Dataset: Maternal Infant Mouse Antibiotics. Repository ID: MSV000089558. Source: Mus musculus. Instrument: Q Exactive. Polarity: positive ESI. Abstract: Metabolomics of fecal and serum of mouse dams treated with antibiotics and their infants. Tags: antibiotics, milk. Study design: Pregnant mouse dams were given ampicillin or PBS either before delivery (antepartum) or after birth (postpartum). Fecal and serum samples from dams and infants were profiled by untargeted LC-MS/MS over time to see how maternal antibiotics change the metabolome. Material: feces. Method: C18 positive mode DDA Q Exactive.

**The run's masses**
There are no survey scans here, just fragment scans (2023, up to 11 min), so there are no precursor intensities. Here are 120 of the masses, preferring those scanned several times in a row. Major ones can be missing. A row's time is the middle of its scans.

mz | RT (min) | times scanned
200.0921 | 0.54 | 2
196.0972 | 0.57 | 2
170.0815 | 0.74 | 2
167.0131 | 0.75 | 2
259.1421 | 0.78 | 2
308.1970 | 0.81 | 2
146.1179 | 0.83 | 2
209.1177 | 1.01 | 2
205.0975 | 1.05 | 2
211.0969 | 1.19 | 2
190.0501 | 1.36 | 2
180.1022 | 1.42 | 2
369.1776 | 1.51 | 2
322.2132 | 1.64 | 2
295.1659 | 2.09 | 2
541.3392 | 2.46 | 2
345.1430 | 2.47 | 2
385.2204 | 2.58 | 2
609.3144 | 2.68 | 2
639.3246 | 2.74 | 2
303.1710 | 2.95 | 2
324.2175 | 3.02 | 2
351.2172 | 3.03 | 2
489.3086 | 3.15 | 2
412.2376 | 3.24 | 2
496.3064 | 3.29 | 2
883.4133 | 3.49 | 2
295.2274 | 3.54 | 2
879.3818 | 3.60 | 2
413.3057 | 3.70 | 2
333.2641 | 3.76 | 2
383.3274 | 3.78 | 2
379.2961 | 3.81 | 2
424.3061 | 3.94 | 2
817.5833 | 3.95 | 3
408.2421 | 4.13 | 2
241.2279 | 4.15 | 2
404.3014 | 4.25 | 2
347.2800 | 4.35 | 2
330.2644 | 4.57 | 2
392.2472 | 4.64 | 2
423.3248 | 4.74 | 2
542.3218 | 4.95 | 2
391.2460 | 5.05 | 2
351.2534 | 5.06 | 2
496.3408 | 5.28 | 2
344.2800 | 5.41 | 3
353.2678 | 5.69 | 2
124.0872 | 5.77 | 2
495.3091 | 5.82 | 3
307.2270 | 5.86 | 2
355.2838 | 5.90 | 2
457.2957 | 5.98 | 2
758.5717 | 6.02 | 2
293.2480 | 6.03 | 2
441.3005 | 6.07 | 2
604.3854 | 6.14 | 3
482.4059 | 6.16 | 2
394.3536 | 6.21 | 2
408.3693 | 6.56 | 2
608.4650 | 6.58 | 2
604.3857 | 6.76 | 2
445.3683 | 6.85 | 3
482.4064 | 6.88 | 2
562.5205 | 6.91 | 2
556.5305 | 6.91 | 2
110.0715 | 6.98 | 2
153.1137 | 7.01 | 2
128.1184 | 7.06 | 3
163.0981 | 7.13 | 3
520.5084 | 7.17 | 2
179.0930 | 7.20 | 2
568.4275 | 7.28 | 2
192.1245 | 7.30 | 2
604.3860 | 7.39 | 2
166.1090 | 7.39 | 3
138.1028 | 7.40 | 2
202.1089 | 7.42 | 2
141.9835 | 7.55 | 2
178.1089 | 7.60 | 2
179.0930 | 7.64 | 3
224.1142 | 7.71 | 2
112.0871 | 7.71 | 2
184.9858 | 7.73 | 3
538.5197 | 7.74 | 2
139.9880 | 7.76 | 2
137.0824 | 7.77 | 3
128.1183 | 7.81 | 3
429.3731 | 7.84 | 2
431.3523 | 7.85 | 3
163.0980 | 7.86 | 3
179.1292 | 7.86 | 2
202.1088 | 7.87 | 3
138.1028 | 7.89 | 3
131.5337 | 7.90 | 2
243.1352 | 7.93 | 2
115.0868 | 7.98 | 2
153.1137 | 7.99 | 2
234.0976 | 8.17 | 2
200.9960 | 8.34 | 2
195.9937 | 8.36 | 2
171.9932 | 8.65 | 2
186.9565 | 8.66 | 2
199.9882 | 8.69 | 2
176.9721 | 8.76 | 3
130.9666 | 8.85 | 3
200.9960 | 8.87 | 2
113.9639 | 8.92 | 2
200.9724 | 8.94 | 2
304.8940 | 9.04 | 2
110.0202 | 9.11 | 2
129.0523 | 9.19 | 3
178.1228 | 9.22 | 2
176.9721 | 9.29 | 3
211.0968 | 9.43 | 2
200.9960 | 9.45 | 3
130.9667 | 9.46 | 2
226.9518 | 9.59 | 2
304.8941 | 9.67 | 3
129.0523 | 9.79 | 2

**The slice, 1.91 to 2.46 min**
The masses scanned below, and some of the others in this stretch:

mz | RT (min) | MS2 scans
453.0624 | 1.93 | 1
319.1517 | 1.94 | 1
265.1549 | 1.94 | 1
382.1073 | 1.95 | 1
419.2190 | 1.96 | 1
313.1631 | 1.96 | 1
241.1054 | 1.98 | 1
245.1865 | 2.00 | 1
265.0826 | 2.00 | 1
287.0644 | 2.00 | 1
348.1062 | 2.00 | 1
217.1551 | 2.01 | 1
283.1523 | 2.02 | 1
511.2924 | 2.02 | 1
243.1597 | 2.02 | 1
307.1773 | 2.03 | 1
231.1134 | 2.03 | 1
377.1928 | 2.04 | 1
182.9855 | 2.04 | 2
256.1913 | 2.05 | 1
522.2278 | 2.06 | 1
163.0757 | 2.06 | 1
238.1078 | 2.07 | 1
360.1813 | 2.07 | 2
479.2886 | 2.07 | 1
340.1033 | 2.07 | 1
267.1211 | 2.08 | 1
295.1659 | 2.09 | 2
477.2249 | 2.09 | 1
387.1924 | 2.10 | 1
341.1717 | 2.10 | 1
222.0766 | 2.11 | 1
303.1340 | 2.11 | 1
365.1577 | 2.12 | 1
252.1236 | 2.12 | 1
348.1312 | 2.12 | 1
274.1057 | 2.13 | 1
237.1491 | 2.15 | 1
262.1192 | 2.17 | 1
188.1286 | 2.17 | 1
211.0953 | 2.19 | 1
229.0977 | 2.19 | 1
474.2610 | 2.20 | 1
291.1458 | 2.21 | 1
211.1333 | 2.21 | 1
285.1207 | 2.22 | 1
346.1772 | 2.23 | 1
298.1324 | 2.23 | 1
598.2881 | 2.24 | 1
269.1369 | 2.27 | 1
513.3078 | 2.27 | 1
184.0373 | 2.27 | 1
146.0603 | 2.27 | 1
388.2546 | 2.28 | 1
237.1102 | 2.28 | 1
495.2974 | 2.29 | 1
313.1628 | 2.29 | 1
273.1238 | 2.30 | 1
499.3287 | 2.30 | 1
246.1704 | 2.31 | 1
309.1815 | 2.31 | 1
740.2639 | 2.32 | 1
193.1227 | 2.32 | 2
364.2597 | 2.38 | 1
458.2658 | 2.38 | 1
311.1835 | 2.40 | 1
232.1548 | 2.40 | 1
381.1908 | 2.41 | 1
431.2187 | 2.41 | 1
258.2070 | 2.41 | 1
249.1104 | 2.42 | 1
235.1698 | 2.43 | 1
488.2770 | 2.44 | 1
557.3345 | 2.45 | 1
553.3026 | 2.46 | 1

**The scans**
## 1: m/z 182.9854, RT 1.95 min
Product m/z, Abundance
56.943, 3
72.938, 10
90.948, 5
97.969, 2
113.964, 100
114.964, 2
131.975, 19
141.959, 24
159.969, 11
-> Likely inorganic or metal-containing ion.

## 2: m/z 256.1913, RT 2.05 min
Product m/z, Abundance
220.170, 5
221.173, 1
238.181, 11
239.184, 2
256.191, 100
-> C14H26NO3+; most likely C14H25NO3 as [M+H]+. No structure assigned.
Peaks:
  m/z 220.170 C14H22NO+
  m/z 238.181 C14H24NO2+
  m/z 256.191 precursor

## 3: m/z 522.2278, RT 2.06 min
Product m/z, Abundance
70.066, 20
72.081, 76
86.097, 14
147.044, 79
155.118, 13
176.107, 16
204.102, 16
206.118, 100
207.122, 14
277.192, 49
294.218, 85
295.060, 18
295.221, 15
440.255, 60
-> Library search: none. Formula candidates: C25H36N3O7S+ 0.41. Fragments with one fitting formula: 155.118 C8H15N2O+, 86.097 C5H12N+, 72.081 C4H10N+, 70.066 C4H8N+. Often a marker: 70.066 (proline immonium); isomers are possible.

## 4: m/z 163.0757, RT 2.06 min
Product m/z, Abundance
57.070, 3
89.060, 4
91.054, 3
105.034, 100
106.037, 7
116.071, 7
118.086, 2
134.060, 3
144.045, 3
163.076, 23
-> Composition C10H11O2+; not identified further. This scan alone may not settle the call.
Chance of each structure for C10H10O2 [M+H]+:
  Allyl benzoate, C=CCOC(=O)c1ccccc1, p=0.32
  not listed, p=0.68
Peaks:
  m/z 105.034 C7H5O+
  m/z 163.076 precursor

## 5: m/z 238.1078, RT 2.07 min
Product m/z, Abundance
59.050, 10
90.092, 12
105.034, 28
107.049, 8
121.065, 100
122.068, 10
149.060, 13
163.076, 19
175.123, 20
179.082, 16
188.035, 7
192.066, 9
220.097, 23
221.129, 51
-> [M+H]+ of C12H15NO4, probably 4-[2-(4-hydroxyphenyl)ethylamino]-4-oxobutanoic acid, O=C(O)CCC(=O)NCCc1ccc(O)cc1. Class: Phenols.
Chance of each structure for C12H15NO4 [M+H]+:
  4-[2-(4-hydroxyphenyl)ethylamino]-4-oxobutanoic acid, O=C(O)CCC(=O)NCCc1ccc(O)cc1, p=0.74
  not listed, p=0.26
Peaks:
  m/z 59.050 C3H7O+
  m/z 90.092 C4H12NO+
  m/z 105.034 C7H5O+
  m/z 107.049 C7H7O+ hydroxybenzyl
  m/z 121.065 C8H9O+ from *CCc1ccc(O)cc1
  m/z 149.060 C9H9O2+
  m/z 163.076 C10H11O2+
  m/z 192.066 C10H10NO3+
  m/z 220.097 C12H14NO3+

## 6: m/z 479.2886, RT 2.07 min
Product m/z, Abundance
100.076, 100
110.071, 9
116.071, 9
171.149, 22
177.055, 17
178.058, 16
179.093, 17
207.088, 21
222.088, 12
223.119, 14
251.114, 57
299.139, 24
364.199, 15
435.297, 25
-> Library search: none. Formula: undetermined. Fragments with one fitting formula: 171.149 C9H19N2O+, 116.071 C5H10NO2+, 110.071 C5H8N3+, 100.076 C5H10NO+.

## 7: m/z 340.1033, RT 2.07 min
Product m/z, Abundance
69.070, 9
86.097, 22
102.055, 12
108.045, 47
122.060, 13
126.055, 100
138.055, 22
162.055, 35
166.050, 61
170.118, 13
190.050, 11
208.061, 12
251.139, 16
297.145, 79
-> Best ion formula, uncertain: C15H18NO8+.
Peaks:
  m/z 69.070 C5H9+
  m/z 86.097 C5H12N+
  m/z 102.055 C4H8NO2+
  m/z 108.045 C6H6NO+
  m/z 122.060 C7H8NO+
  m/z 126.055 C6H8NO2+
  m/z 138.055 C7H8NO2+
  m/z 162.055 C9H8NO2+
  m/z 166.050 C8H8NO3+
  m/z 190.050 C10H8NO3+
  m/z 208.061 C10H10NO4+

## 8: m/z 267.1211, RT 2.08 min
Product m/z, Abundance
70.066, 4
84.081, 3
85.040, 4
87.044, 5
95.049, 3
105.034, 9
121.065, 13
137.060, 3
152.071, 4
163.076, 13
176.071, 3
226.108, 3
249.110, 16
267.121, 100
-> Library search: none. Formula: undetermined. Mass differences fit H2O to 249.110. Fragments with one fitting formula: 121.065 C8H9O+, 95.049 C6H7O+, 87.044 C4H7O2+, 85.040 C3H5N2O+, 84.081 C5H10N+, 70.066 C4H8N+. Often a marker: 84.081 (lysine or pipecolate immonium), 70.066 (proline immonium); isomers are possible.

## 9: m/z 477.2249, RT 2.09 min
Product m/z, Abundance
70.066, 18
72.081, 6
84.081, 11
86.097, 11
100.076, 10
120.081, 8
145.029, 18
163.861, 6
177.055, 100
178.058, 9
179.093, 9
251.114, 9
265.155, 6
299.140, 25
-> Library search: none. Formula: undetermined. Fragments with one fitting formula: 120.081 C8H10N+, 100.076 C5H10NO+, 86.097 C5H12N+, 84.081 C5H10N+, 72.081 C4H10N+, 70.066 C4H8N+. Often a marker: 70.066 (proline immonium); isomers are possible.

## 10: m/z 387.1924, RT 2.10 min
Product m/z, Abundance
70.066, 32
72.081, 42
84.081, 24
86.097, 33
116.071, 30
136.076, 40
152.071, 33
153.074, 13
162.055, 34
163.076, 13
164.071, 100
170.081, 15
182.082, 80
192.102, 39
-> Best ion formula, uncertain: C21H27N2O5+. This scan alone may not settle the call.
Chance of each structure for C21H26N2O5 [M+H]+:
  Olodaterol, COc1ccc(CC(C)(C)NCC(O)c2cc(O)cc3c2OCC(=O)N3)cc1, p=0.14
  not listed, p=0.86
Peaks:
  m/z 70.066 C4H8N+
  m/z 72.081 C4H10N+
  m/z 84.081 C5H10N+
  m/z 86.097 C5H12N+
  m/z 116.071 C5H10NO2+
  m/z 136.076 C8H10NO+
  m/z 152.071 C8H10NO2+
  m/z 162.055 C9H8NO2+
  m/z 163.076 C10H11O2+
  m/z 164.071 C9H10NO2+
  m/z 170.081 C8H12NO3+
  m/z 182.082 C9H12NO3+
  m/z 192.102 C11H14NO2+

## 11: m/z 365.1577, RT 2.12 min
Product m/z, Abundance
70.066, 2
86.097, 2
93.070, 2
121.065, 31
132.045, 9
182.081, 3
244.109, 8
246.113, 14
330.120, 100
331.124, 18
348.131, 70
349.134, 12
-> Best ion formula, uncertain: C15H21N6O5+.
Peaks:
  m/z 121.065 C8H9O+
  m/z 132.045 C8H6NO+
  m/z 244.109 C13H14N3O2+
  m/z 330.120 C15H16N5O4+
  m/z 348.131 C15H18N5O5+

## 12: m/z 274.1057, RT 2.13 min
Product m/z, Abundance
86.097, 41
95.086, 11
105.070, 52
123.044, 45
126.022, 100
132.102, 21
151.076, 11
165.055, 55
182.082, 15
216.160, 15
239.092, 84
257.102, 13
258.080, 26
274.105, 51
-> C13H17NNaO4+; most likely C13H17NO4 as [M+Na]+. No structure assigned. Class: Carboxylic acids and derivatives. This ion alone may not settle the call.
Peaks:
  m/z 86.097 C5H12N+
  m/z 95.086 C7H11+
  m/z 105.070 C8H9+
  m/z 123.044 C7H7O2+
  m/z 132.102 C6H14NO2+
  m/z 151.076 C9H11O2+
  m/z 165.055 C9H9O3+
  m/z 182.082 C9H12NO3+
  m/z 257.102 C13H16NNaO3+•
  m/z 274.105 precursor

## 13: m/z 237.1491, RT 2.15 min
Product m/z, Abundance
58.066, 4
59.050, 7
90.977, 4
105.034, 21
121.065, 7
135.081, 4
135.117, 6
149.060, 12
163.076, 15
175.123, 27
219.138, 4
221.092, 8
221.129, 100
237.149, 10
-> C14H21O3+; most likely C14H20O3 as [M+H]+. No structure assigned. Much of the strong signal is not assigned to this ion.

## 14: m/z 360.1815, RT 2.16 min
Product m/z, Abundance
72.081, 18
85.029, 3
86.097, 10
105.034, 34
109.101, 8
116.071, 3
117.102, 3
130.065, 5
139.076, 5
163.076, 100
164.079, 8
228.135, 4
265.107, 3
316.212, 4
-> Tentatively Di(propylene glycol) dibenzoate, CC(COCC(C)OC(=O)c1ccccc1)OC(=O)c1ccccc1 (C20H22O5, [M+NH4]+). Class: Benzene and substituted derivatives.
Chance of each structure for C20H22O5 [M+NH4]+:
  Di(propylene glycol) dibenzoate, CC(COCC(C)OC(=O)c1ccccc1)OC(=O)c1ccccc1, p=0.59
  2-(2-benzoyloxypropoxy)propyl benzoate, CC(COC(=O)c1ccccc1)OCC(C)OC(=O)c1ccccc1, p=0.14
  2-(1-benzoyloxypropan-2-yloxy)propyl benzoate, CC(COC(=O)c1ccccc1)OC(C)COC(=O)c1ccccc1, p=0.06
  3-(3-benzoyloxypropoxy)propyl benzoate, O=C(OCCCOCCCOC(=O)c1ccccc1)c1ccccc1, p=0.04
  not listed, p=0.17
Peaks:
  m/z 105.034 C7H5O+
  m/z 109.101 C8H13+
  m/z 139.076 C8H11O2+
  m/z 163.076 C10H11O2+

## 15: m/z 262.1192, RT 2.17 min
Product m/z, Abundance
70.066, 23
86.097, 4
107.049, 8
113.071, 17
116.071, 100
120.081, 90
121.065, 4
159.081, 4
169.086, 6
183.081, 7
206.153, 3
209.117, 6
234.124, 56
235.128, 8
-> Best ion formula, uncertain: C13H16N3O3+.
Peaks:
  m/z 70.066 C4H8N+
  m/z 86.097 C5H12N+
  m/z 107.049 C7H7O+
  m/z 113.071 C5H9N2O+
  m/z 116.071 C5H10NO2+
  m/z 120.081 C8H10N+
  m/z 121.065 C8H9O+
  m/z 159.081 C11H11O+
  m/z 169.086 C9H13O3+
  m/z 234.124 C12H16N3O2+

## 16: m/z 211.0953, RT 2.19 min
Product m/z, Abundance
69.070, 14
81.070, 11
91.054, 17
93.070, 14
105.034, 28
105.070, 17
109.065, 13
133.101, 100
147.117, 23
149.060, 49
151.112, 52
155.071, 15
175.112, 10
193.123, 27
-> Best ion formula, uncertain: C9H16NaO4+. This spectrum alone may not be enough to confirm it. Much of the strong signal is not assigned to this ion.

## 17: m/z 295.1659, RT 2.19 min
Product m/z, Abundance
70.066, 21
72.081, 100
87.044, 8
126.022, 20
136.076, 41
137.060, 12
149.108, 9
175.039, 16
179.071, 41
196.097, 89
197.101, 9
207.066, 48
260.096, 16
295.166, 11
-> Tentatively COC(=O)C(Cc1ccc(O)cc1)NC(=O)C(N)C(C)C or a related isomer (C15H22N2O4, [M+H]+).
Chance of each structure for C15H22N2O4 [M+H]+:
  COC(=O)C(Cc1ccc(O)cc1)NC(=O)C(N)C(C)C, p=0.34
  not listed, p=0.66
Peaks:
  m/z 70.066 C4H8N+
  m/z 72.081 C4H10N+
  m/z 87.044 C4H7O2+
  m/z 136.076 C8H10NO+
  m/z 137.060 C8H9O2+
  m/z 149.108 C9H13N2+
  m/z 179.071 C10H11O3+
  m/z 196.097 C10H14NO3+
  m/z 207.066 C11H11O4+
  m/z 295.166 precursor

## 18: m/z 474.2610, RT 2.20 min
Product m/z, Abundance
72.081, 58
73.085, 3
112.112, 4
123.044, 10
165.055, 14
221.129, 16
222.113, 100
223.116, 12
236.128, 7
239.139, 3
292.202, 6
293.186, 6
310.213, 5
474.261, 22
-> [M+H]+ of C25H35N3O6, probably Di-dihydrocaffeoyl spermidine, O=C(CCc1ccc(O)c(O)c1)NCCCCNCCCNC(=O)CCc1ccc(O)c(O)c1. Class: Phenols.
Chance of each structure for C25H35N3O6 [M+H]+:
  Di-dihydrocaffeoyl spermidine, O=C(CCc1ccc(O)c(O)c1)NCCCCNCCCNC(=O)CCc1ccc(O)c(O)c1, p=0.79
  NCCCCN(CCCNC(=O)CCc1ccc(O)c(O)c1)C(=O)CCc1ccc(O)c(O)c1, p=0.06
  NCCCNCCCCN(C(=O)CCc1ccc(O)c(O)c1)C(=O)CCc1ccc(O)c(O)c1, p=0.03
  NCCCN(CCCCNC(=O)CCc1ccc(O)c(O)c1)C(=O)CCc1ccc(O)c(O)c1, p=0.03
  not listed, p=0.09
Peaks:
  m/z 72.081 C4H10N+
  m/z 112.112 C7H14N+
  m/z 123.044 C7H7O2+ from *Cc1ccc(O)c(O)c1
  m/z 165.055 C9H9O3+ from *C(=O)CCc1ccc(O)c(O)c1
  m/z 221.129 C12H17N2O2+
  m/z 222.113 C12H16NO3+ from *CCCNC(=O)CCc1ccc(O)c(O)c1
  m/z 236.128 C13H18NO3+ from *CCCCNC(=O)CCc1ccc(O)c(O)c1
  m/z 292.202 C16H26N3O2+
  m/z 293.186 C16H25N2O3+
  m/z 310.213 C16H28N3O3+
  m/z 474.261 precursor

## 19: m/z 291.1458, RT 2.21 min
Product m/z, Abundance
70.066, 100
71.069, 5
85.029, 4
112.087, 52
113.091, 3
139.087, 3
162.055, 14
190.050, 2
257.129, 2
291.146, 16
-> Best ion formula, uncertain: C14H19N4O3+. This spectrum alone may not be enough to confirm it.
Chance of each structure for C14H18N4O3 [M+H]+:
  N=C(N)NCC(O)CC(=O)NC(=O)C=Cc1ccccc1 (in silico), p=0.11
  not listed, p=0.89
Peaks:
  m/z 70.066 C4H8N+
  m/z 85.029 C4H5O2+
  m/z 112.087 C5H10N3+
  m/z 162.055 C9H8NO2+
  m/z 291.146 precursor

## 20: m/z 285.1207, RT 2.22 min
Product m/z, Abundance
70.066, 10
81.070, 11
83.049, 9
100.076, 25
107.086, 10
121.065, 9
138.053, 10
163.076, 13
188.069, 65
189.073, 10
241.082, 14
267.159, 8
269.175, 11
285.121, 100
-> Best ion formula, uncertain: C14H18N2NaO3+. This ion alone may not settle the call.
Peaks:
  m/z 70.066 C4H8N+
  m/z 81.070 C6H9+
  m/z 83.049 C5H7O+
  m/z 100.076 C5H10NO+
  m/z 107.086 C8H11+
  m/z 121.065 C8H9O+
  m/z 138.053 C5H9NNaO2+
  m/z 163.076 C10H11O2+
  m/z 188.069 C9H11NNaO2+
  m/z 285.121 precursor

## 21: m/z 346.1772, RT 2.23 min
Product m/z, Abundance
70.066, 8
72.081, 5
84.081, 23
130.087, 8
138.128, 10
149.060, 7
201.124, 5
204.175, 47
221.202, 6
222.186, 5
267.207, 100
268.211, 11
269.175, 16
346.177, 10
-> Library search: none. Formula: undetermined. Fragments with one fitting formula: 138.128 C9H16N+, 130.087 C6H12NO2+, 84.081 C5H10N+, 72.081 C4H10N+, 70.066 C4H8N+. Often a marker: 84.081 (lysine or pipecolate immonium); isomers are possible.

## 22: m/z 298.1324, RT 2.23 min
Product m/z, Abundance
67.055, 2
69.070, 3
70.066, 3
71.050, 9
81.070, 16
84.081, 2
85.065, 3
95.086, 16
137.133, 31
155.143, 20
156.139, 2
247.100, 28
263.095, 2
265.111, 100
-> Composition C11H24NO6S+; not identified further. This ion alone may not settle the call.

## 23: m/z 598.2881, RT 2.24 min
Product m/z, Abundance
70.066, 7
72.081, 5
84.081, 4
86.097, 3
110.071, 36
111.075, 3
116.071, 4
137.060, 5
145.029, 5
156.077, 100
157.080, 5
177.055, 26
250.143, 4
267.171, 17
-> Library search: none. Formula candidates: C30H40N5O8+ 0.09. Fragments with one fitting formula: 156.077 C6H10N3O2+, 110.071 C5H8N3+, 70.066 C4H8N+. Often a marker: 110.071 (histidine immonium); isomers are possible.

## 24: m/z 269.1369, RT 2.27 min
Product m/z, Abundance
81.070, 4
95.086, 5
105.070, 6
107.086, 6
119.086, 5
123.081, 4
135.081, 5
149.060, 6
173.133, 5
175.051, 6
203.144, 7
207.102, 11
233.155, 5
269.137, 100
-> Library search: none. Formula: undetermined. Fragments with one fitting formula: 135.081 C9H11O+, 123.081 C8H11O+, 119.086 C9H11+, 107.086 C8H11+, 105.070 C8H9+, 95.086 C7H11+, 81.070 C6H9+.

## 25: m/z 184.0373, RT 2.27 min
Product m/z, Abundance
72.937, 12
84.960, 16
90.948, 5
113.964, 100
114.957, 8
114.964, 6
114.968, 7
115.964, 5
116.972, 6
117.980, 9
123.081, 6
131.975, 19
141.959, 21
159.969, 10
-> Likely inorganic or metal-containing ion.

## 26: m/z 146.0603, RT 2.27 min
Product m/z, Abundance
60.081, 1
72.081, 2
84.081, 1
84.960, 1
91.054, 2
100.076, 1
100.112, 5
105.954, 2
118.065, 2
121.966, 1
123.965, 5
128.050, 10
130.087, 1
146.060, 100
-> Composition C9H8NO+; not identified further.

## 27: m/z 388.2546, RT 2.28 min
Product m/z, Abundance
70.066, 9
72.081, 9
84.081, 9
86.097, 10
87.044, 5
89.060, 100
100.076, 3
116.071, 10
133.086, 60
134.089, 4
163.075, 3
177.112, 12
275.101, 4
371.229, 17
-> [M+NH4]+ of C16H34O9, probably Octaethylene glycol, OCCOCCOCCOCCOCCOCCOCCOCCO.
Chance of each structure for C16H34O9 [M+NH4]+:
  Octaethylene glycol, OCCOCCOCCOCCOCCOCCOCCOCCO, p=0.87
  not listed, p=0.13
Peaks:
  m/z 87.044 C4H7O2+
  m/z 89.060 C4H9O2+ from *CCOCCO
  m/z 133.086 C6H13O3+ from *CCOCCOCCO
  m/z 177.112 C8H17O4+ from *CCOCCOCCOCCO
  m/z 371.229 C16H35O9+

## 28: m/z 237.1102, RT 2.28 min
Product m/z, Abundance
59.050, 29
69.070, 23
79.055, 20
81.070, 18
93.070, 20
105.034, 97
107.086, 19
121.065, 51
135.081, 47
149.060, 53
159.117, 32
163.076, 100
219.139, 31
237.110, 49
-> C11H18NaO4+; most likely C11H18O4 as [M+Na]+. No structure assigned. This ion alone may not settle the call.
Peaks:
  m/z 59.050 C3H7O+
  m/z 69.070 C5H9+
  m/z 79.055 C6H7+
  m/z 81.070 C6H9+
  m/z 93.070 C7H9+
  m/z 105.034 C7H5O+
  m/z 107.086 C8H11+
  m/z 121.065 C8H9O+
  m/z 135.081 C9H11O+
  m/z 149.060 C9H9O2+
  m/z 163.076 C10H11O2+
  m/z 237.110 precursor

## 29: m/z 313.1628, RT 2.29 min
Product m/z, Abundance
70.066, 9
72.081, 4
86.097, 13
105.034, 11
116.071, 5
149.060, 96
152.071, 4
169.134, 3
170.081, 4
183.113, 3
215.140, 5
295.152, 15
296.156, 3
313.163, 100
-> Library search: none. Formula: undetermined. Mass differences fit H2O to 295.152. Fragments with one fitting formula: 116.071 C5H10NO2+, 86.097 C5H12N+, 70.066 C4H8N+.

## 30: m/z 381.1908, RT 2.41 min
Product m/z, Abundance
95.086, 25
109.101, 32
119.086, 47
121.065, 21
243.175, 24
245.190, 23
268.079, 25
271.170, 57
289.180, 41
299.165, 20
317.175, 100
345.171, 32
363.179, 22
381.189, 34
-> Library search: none. Formula: undetermined. Mass differences fit 2 H2O to 345.171, CH2O2 + H2O to 317.175. Fragments with one fitting formula: 121.065 C8H9O+, 119.086 C9H11+, 109.101 C8H13+, 95.086 C7H11+.

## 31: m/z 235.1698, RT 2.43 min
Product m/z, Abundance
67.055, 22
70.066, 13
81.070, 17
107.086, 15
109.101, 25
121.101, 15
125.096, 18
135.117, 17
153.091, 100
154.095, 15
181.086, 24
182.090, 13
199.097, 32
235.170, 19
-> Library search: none. Formula: undetermined. Fragments with one fitting formula: 153.091 C9H13O2+, 135.117 C10H15+, 125.096 C8H13O+, 121.101 C9H13+, 109.101 C8H13+, 107.086 C8H11+, 81.070 C6H9+, 70.066 C4H8N+, 67.055 C5H7+.

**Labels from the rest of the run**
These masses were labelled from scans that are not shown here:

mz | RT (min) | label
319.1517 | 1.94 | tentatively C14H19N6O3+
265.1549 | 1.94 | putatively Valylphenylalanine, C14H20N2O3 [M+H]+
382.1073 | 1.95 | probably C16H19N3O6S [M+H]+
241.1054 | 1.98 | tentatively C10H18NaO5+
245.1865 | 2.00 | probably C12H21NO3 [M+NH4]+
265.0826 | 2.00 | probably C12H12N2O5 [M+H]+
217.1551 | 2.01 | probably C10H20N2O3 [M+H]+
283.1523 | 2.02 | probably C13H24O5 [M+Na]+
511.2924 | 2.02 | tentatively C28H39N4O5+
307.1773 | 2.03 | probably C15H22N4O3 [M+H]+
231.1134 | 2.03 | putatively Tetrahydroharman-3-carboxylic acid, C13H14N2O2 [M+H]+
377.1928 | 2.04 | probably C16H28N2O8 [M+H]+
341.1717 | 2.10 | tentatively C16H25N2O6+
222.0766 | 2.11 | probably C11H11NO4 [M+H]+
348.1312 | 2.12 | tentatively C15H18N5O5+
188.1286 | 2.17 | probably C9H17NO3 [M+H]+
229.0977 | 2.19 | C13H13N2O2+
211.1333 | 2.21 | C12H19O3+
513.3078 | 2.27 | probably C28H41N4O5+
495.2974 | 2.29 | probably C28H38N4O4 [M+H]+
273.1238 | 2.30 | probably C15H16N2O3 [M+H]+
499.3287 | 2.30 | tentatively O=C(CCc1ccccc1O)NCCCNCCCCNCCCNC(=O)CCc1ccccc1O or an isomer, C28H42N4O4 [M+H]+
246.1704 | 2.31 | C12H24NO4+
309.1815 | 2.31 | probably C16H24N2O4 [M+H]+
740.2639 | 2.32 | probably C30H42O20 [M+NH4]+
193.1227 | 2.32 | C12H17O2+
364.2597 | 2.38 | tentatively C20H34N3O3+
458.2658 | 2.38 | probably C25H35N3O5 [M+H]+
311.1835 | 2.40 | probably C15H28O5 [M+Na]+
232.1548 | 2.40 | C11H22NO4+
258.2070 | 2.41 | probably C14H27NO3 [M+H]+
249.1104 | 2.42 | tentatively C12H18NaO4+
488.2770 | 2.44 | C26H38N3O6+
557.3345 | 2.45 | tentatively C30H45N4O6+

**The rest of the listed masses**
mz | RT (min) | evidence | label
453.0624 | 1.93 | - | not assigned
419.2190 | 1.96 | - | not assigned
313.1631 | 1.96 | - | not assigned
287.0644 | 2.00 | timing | probably [M+Na]+ of the molecule that gives 265.0826 (C12H12N2O5)
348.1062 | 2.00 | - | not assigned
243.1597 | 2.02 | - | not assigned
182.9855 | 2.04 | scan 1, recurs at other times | probably an inorganic or metal-containing ion (perhaps background, or a peak's tail)
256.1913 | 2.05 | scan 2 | probably C14H25NO3 [M+H]+
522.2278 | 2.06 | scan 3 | not assigned
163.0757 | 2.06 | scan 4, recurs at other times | probably C10H11O2+ (perhaps background, or a peak's tail)
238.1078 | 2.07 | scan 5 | likely 4-[2-(4-hydroxyphenyl)ethylamino]-4-oxobutanoic acid, C12H15NO4 [M+H]+
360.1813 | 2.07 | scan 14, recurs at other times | tentatively Di(propylene glycol) dibenzoate, C20H22O5 [M+NH4]+, usually a lab contaminant (perhaps background, or a peak's tail)
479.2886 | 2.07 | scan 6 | not assigned
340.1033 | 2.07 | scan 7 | tentatively C15H18NO8+
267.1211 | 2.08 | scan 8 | not assigned
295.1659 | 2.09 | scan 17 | tentatively COC(=O)C(Cc1ccc(O)cc1)NC(=O)C(N)C(C)C or an isomer, C15H22N2O4 [M+H]+
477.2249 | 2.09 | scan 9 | not assigned
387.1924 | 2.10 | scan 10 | tentatively C21H27N2O5+
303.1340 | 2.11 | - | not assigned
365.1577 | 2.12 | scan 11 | tentatively C15H21N6O5+
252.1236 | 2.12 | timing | probably [M+H]+ of the molecule that gives 274.1057 (C13H17NO4)
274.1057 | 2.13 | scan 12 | probably C13H17NO4 [M+Na]+
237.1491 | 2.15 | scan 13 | probably C14H20O3 [M+H]+ (the spectrum may be mixed)
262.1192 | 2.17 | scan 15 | tentatively C13H16N3O3+
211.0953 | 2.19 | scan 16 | tentatively C9H16NaO4+ (the spectrum may be mixed)
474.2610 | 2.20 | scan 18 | likely Di-dihydrocaffeoyl spermidine, C25H35N3O6 [M+H]+
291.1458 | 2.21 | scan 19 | tentatively C14H19N4O3+
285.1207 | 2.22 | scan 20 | tentatively C14H18N2NaO3+
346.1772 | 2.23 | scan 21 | not assigned
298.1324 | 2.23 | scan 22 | probably C11H24NO6S+
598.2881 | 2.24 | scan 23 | not assigned
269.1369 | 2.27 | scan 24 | not assigned
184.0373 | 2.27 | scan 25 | probably an inorganic or metal-containing ion
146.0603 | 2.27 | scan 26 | probably C9H8NO+
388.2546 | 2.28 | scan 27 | likely Octaethylene glycol, C16H34O9 [M+NH4]+, usually a lab contaminant
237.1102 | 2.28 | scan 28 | probably C11H18O4 [M+Na]+
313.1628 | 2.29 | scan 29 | not assigned
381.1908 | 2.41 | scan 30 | not assigned
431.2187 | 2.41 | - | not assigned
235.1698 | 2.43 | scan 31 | not assigned
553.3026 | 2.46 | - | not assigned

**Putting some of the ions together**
- At 2.00 min, 2 masses probably come from one molecule, C12H12N2O5: 265.0826 [M+H]+ and 287.0644 [M+Na]+.
- At 2.13 min, 2 masses probably come from one molecule, C13H17NO4: 274.1057 [M+Na]+ and 252.1236 [M+H]+.